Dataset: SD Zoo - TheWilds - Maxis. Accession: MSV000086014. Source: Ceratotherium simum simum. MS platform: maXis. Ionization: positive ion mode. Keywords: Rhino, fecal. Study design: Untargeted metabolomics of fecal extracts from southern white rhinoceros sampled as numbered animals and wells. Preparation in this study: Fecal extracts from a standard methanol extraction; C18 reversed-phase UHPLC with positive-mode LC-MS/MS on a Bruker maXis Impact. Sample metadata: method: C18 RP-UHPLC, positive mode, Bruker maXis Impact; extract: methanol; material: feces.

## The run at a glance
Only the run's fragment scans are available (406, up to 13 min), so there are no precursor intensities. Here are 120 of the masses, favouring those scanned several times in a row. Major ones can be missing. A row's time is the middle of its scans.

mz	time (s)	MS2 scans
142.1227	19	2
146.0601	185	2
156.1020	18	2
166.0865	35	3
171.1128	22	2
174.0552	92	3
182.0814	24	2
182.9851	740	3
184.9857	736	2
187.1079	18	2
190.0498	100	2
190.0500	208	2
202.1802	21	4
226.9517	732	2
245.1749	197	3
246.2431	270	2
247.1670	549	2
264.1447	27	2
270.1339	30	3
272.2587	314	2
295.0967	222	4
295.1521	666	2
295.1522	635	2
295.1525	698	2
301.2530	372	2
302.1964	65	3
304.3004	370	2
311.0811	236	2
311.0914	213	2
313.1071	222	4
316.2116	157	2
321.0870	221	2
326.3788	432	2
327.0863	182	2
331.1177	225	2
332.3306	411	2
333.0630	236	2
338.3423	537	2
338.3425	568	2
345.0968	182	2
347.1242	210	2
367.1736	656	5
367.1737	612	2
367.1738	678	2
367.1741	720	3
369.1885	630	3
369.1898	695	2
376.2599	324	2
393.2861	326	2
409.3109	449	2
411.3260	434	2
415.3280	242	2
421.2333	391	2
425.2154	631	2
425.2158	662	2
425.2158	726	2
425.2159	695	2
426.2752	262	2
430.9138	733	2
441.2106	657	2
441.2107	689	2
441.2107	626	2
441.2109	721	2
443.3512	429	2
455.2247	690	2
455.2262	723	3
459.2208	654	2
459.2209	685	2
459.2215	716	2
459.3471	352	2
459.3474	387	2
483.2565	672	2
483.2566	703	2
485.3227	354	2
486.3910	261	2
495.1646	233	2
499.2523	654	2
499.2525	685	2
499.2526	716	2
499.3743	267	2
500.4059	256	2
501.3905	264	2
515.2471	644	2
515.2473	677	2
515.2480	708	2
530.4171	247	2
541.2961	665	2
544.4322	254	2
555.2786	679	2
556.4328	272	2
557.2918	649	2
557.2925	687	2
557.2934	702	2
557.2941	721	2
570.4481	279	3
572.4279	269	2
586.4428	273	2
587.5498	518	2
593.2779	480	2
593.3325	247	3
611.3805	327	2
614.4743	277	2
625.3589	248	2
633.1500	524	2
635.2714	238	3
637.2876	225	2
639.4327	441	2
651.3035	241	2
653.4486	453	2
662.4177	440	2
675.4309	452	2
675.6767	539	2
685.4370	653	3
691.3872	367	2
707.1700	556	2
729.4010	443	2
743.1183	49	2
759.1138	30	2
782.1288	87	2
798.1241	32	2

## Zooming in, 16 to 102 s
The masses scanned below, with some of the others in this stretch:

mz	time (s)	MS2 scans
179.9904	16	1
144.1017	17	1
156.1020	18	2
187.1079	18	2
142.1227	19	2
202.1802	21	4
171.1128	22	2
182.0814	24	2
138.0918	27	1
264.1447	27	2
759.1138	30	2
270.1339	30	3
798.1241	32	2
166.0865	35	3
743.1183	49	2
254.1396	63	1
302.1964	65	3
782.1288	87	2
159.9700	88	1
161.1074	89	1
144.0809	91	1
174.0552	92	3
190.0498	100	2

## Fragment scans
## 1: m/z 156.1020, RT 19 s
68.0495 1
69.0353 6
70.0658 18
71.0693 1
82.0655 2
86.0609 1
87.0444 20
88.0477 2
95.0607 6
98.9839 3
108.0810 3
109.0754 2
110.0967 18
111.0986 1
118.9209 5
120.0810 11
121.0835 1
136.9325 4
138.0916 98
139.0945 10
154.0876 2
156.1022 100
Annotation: Likely formula C8H13NO2 ([M+H]+, ion C8H14NO2+). Confidence 0.99.
Peak assignments: 70.0658: C4H8N+; 87.0444: C4H7O2+; 110.0967: C7H12N+; 120.0810: C8H10N+; 138.0916: C8H12NO+; 156.1022: precursor
Structure candidates for C8H13NO2 [M+H]+, most likely first: Laburninic acid, O=C(O)C1CCN2CCCC12 32%; something else 68%

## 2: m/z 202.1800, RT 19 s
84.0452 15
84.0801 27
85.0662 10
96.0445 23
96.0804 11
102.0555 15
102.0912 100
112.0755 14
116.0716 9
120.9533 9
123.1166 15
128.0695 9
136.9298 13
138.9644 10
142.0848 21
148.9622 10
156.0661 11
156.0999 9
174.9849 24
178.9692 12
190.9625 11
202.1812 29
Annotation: Ion formula probably C11H24NO2+. Confidence 0.87.
Peak assignments: 84.0452: C4H6NO+; 84.0801: C5H10N+; 96.0804: C6H10N+; 102.0555: C4H8NO2+; 102.0912: C5H12NO+; 116.0716: C5H10NO2+; 123.1166: C9H15+; 202.1812: precursor
Structure candidates for C11H23NO2 [M+H]+, most likely first: 4-Hydroxy-1-(2-hydroxyethyl)-2,2,6,6-tetramethylpiperidine, CC1(C)CC(O)CC(C)(C)N1CCO 20%; something else 80%

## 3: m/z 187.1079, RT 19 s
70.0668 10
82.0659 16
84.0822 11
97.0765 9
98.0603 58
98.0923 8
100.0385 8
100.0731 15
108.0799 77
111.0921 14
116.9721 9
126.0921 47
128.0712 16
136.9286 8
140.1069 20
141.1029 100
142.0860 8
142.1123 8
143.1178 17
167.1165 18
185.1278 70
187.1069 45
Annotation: The ion is C8H15N2O3+. Confidence 0.98.
Peak assignments: 82.0659: C5H8N+; 97.0765: C5H9N2+; 98.0603: C5H8NO+; 100.0385: C4H6NO2+; 111.0921: C6H11N2+; 126.0921: C7H12NO+; 128.0712: C6H10NO2+; 141.1029: C7H13N2O+; 142.0860: C7H12NO2+; 143.1178: C7H15N2O+; 187.1069: precursor

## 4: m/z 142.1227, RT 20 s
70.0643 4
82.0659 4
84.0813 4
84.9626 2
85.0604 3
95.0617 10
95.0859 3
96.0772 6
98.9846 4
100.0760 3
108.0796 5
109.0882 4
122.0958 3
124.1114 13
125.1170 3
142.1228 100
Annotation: The ion is C8H16NO+. This scan alone may not settle the call.

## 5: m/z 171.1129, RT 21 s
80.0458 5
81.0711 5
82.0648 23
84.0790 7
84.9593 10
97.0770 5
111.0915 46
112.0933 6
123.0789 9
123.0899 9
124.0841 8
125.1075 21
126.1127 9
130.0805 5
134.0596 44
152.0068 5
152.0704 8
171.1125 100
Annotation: The ion is C8H15N2O2+. This scan alone may not settle the call.

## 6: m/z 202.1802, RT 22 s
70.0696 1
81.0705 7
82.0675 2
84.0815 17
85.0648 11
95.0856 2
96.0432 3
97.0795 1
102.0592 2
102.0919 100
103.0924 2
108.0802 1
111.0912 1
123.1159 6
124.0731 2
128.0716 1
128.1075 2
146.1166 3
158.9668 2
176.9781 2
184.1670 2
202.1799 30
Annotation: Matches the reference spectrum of 4-Hydroxy-1-(2-hydroxyethyl)-2,2,6,6-tetramethylpiperidine. Formula C11H23NO2, ion [M+H]+, structure CC1(C)CC(O)CC(C)(C)N1CCO.
Peak assignments: 81.0705: C6H9+; 84.0815: C5H10N+ tetrahydropyridinium (piperidine type); 85.0648: C5H9O+; 95.0856: C7H11+; 102.0919: C5H12NO+; 128.1075: C7H14NO+; 202.1799: precursor

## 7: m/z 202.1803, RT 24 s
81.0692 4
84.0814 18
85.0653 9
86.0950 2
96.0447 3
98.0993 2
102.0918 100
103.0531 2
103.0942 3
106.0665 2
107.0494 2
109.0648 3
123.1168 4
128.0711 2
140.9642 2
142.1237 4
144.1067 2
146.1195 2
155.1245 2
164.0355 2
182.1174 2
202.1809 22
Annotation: Level 3: C11H23NO2 | [M+H]+ | 4-Hydroxy-1-(2-hydroxyethyl)-2,2,6,6-tetramethylpiperidine or isomer | CC1(C)CC(O)CC(C)(C)N1CCO.
Peak assignments: 81.0692: C6H9+; 84.0814: C5H10N+; 85.0653: C5H9O+; 102.0918: C5H12NO+; 123.1168: C9H15+; 202.1809: precursor

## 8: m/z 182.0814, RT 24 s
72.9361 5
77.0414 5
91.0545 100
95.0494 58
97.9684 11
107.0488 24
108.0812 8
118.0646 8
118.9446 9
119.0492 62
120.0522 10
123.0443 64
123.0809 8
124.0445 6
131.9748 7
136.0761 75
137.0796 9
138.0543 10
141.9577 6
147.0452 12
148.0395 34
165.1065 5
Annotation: Tentative: Tyrosine (C9H11NO3, [M+H]+), NC(Cc1ccc(O)cc1)C(=O)O, or a close isomer. (Organic acids and derivatives / Carboxylic acids and derivatives).
Peak assignments: 91.0545: C7H7+; 95.0494: C6H7O+; 107.0488: C7H7O+; 119.0492: C8H7O+; 136.0761: C8H10NO+

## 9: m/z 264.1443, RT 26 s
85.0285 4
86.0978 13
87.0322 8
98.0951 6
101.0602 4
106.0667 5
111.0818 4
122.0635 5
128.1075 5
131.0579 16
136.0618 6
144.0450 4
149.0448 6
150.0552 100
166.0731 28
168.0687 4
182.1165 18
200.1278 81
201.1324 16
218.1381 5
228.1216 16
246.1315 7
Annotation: Likely formula C11H21NO6 ([M+H]+, ion C11H22NO6+). Confidence 0.94. Class: Carboxylic acids and derivatives.
Peak assignments: 128.1075: C7H14NO+; 149.0448: C5H9O5+; 150.0552: C8H8NO2+; 200.1278: C10H18NO3+; 218.1381: C10H20NO4+
Structure candidates for C11H21NO6 [M+H]+, most likely first: CC(C)CC(NCC(=O)C(O)C(O)CO)C(=O)O 12%; CC(C)CC(NCC1(O)OCC(O)C1O)C(=O)O (in silico) 11%; something else 77%

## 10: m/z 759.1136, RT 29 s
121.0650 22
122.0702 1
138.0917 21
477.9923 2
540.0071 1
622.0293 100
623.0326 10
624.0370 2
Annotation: Low-mass fragments fit 138.0917 C8H12NO+, 121.0650 C8H9O+. Formula: undetermined. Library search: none.

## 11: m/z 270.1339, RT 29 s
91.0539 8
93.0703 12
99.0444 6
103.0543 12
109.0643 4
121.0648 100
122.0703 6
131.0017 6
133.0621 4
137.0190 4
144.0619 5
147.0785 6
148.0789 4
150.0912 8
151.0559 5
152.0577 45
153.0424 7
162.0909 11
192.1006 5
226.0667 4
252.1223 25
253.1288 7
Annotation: Ion formula probably C13H20NO5+. This scan alone may not settle the call. Confidence 0.85.
Peak assignments: 91.0539: C7H7+; 93.0703: C7H9+; 99.0444: C5H7O2+; 103.0543: C8H7+; 109.0643: C7H9O+; 121.0648: C8H9O+; 150.0912: C9H12NO+; 162.0909: C10H12NO+; 252.1223: C13H18NO4+

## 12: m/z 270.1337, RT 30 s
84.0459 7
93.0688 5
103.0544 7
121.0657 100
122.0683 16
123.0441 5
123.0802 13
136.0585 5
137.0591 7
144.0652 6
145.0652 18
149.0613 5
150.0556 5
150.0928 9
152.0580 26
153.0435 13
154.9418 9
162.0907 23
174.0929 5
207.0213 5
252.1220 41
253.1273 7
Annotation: Ion formula probably C13H20NO5+. This scan alone may not settle the call. Confidence 0.85.
Peak assignments: 103.0544: C8H7+; 121.0657: C8H9O+; 123.0802: C8H11O+; 137.0591: C8H9O2+; 144.0652: C6H10NO3+; 145.0652: C10H9O+; 150.0556: C8H8NO2+; 162.0907: C10H12NO+; 252.1220: C13H18NO4+

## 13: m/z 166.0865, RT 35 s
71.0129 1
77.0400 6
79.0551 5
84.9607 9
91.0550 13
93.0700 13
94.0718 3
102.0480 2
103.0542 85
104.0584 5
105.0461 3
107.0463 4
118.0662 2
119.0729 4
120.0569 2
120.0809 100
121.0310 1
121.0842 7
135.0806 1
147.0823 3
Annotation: Neutral formula C9H11NO2 ([M+H]+); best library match Phenylalanine, SMILES c1ccc(CC(N)C(=O)O)cc1. Compound class: Organic acids and derivatives > Carboxylic acids and derivatives.
Peak assignments: 79.0551: C6H7+ from *c1ccccc1; 91.0550: C7H7+ benzyl/tropylium; 93.0700: C7H9+ from *Cc1ccccc1; 103.0542: C8H7+; 120.0809: C8H10N+ phenylalanine immonium

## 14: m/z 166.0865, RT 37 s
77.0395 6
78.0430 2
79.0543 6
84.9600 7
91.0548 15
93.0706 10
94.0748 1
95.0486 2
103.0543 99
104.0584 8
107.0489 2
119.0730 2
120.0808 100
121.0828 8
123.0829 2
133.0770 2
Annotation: [M+H]+, C9H11NO2, NC(Cc1ccccc1)C(=O)O, Phenylalanine [level 2] Isomers are not excluded. Class: Organic acids and derivatives > Carboxylic acids and derivatives.
Peak assignments: 79.0543: C6H7+ from *c1ccccc1; 91.0548: C7H7+ benzyl/tropylium; 93.0706: C7H9+ from *Cc1ccccc1; 103.0543: C8H7+; 120.0808: C8H10N+ phenylalanine immonium

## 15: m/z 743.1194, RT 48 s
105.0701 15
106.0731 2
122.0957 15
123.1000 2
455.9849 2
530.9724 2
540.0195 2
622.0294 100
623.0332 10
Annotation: Low-mass fragments fit 122.0957 C8H12N+, 105.0701 C8H9+. Formula: undetermined. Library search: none.

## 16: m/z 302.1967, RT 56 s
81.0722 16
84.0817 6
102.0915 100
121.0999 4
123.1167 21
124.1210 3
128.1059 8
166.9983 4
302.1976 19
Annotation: [M+H]+ of C15H27NO5; best candidate, uncertain: CC1(C)CC(OC(=O)CCC(=O)O)CC(C)(C)N1CCO. Confidence 0.65.
Peak assignments: 84.0817: C5H10N+; 102.0915: C5H12NO+; 123.1167: C9H15+; 302.1976: precursor
Structure candidates for C15H27NO5 [M+H]+, most likely first: CC1(C)CC(OC(=O)CCC(=O)O)CC(C)(C)N1CCO 65%; CC1(C)CC(O)CC(C)(C)N1CCOC(=O)CCC(=O)O 5%; CCON1C(C)(C)CC(OC(=O)CCC(=O)O)CC1(C)C 4%; CC(O)N1C(C)(C)CC(OC(=O)CCC(=O)O)CC1(C)C 3%; something else 23%

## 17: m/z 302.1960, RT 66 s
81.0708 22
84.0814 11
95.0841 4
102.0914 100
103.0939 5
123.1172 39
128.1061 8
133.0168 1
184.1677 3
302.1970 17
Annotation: [M+H]+ of C15H27NO5; best candidate, uncertain: CC1(C)CC(OC(=O)CCC(=O)O)CC(C)(C)N1CCO. Confidence 0.66.
Peak assignments: 81.0708: C6H9+; 84.0814: C5H10N+; 102.0914: C5H12NO+; 123.1172: C9H15+; 302.1970: precursor
Structure candidates for C15H27NO5 [M+H]+, most likely first: CC1(C)CC(OC(=O)CCC(=O)O)CC(C)(C)N1CCO 66%; CC1(C)CC(O)CC(C)(C)N1CCOC(=O)CCC(=O)O 5%; CCON1C(C)(C)CC(OC(=O)CCC(=O)O)CC1(C)C 4%; CC(O)N1C(C)(C)CC(OC(=O)CCC(=O)O)CC1(C)C 3%; something else 22%

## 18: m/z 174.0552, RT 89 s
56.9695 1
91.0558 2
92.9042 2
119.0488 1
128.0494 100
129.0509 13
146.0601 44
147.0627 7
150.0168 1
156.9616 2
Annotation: [M+H]+ of C10H7NO2; best candidate, uncertain: 2-quinolinecarboxylic acid, O=C(O)c1ccc2ccccc2n1. Confidence 0.64.
Peak assignments: 128.0494: C9H6N+; 146.0601: C9H8NO+
Structure candidates for C10H7NO2 [M+H]+, most likely first: 2-quinolinecarboxylic acid, O=C(O)c1ccc2ccccc2n1 64%; something else 36%

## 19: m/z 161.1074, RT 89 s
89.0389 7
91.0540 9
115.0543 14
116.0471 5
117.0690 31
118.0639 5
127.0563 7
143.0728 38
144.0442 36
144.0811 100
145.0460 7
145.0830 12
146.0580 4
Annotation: Likely Tryptamine, NCCc1c[nH]c2ccccc12 (C10H12N2, [M+H]+). Confidence 0.80. Class: Indoles and derivatives.
Peak assignments: 89.0389: C7H5+; 91.0540: C7H7+; 115.0543: C9H7+; 117.0690: C9H9+; 143.0728: C10H9N+•; 144.0811: C10H10N+
Structure candidates for C10H12N2 [M+H]+, most likely first: Tryptamine, NCCc1c[nH]c2ccccc12 80%; something else 20%

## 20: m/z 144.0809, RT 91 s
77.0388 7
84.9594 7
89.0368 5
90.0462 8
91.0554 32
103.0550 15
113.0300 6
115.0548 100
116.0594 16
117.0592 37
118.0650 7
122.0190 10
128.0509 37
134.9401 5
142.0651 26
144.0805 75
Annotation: Elutes with scan 19, and together they fit one molecule, C10H12N2, as [M+H]+ there and [M+H-NH3]+ here. The ion is then C10H10N+.

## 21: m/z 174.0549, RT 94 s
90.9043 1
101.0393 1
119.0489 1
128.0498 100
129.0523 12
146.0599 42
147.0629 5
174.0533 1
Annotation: [M+H]+ of C10H7NO2; best candidate, uncertain: 2-quinolinecarboxylic acid, O=C(O)c1ccc2ccccc2n1. Confidence 0.64.
Peak assignments: 128.0498: C9H6N+; 146.0599: C9H8NO+; 174.0533: precursor
Structure candidates for C10H7NO2 [M+H]+, most likely first: 2-quinolinecarboxylic acid, O=C(O)c1ccc2ccccc2n1 64%; something else 36%

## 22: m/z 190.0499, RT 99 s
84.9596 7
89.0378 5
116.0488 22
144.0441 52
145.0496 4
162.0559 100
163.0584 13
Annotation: [M+H]+ of C10H7NO3; a weak lead is Kynurenic acid, O=C(O)c1cc(=O)c2ccccc2[nH]1 or something close to it. Confidence 0.54. Class: Quinolines and derivatives.
Peak assignments: 89.0378: C7H5+; 116.0488: C8H6N+; 144.0441: C9H6NO+; 162.0559: C9H8NO2+
Structure candidates for C10H7NO3 [M+H]+, most likely first: Kynurenic acid, O=C(O)c1cc(=O)c2ccccc2[nH]1 46%; 8-hydroxy-2-quinolinecarboxylic acid, O=C(O)c1ccc2cccc(O)c2n1 5%; something else 49%

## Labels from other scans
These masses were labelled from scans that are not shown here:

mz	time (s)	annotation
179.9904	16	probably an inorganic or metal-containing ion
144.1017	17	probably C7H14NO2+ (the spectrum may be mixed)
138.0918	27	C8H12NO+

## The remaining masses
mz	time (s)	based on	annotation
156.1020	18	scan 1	probably C8H13NO2 [M+H]+
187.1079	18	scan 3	C8H15N2O3+
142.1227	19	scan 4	probably C8H16NO+
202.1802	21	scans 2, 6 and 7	putatively 4-Hydroxy-1-(2-hydroxyethyl)-2,2,6,6-tetramethylpiperidine, C11H23NO2 [M+H]+, usually a lab contaminant
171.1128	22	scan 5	probably C8H15N2O2+
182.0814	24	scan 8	tentatively Tyrosine or an isomer, C9H11NO3 [M+H]+
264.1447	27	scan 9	probably C11H21NO6 [M+H]+
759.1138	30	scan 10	unlabelled
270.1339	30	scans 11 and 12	tentatively C13H20NO5+
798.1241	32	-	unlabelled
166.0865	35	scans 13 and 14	putatively Phenylalanine, C9H11NO2 [M+H]+
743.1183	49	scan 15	unlabelled
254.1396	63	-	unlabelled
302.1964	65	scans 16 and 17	tentatively CC1(C)CC(OC(=O)CCC(=O)O)CC(C)(C)N1CCO, C15H27NO5 [M+H]+, usually a lab contaminant
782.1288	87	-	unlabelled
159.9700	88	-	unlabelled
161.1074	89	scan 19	likely Tryptamine, C10H12N2 [M+H]+
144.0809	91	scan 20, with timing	probably [M+H-NH3]+ of the molecule that gives 161.1074 (likely Tryptamine)
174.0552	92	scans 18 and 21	tentatively 2-quinolinecarboxylic acid, C10H7NO2 [M+H]+
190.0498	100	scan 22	tentatively Kynurenic acid or an isomer, C10H7NO3 [M+H]+

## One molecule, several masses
- At 89 s, 2 masses probably come from one molecule, likely Tryptamine (C10H12N2): 161.1074 [M+H]+ and 144.0809 [M+H-NH3]+.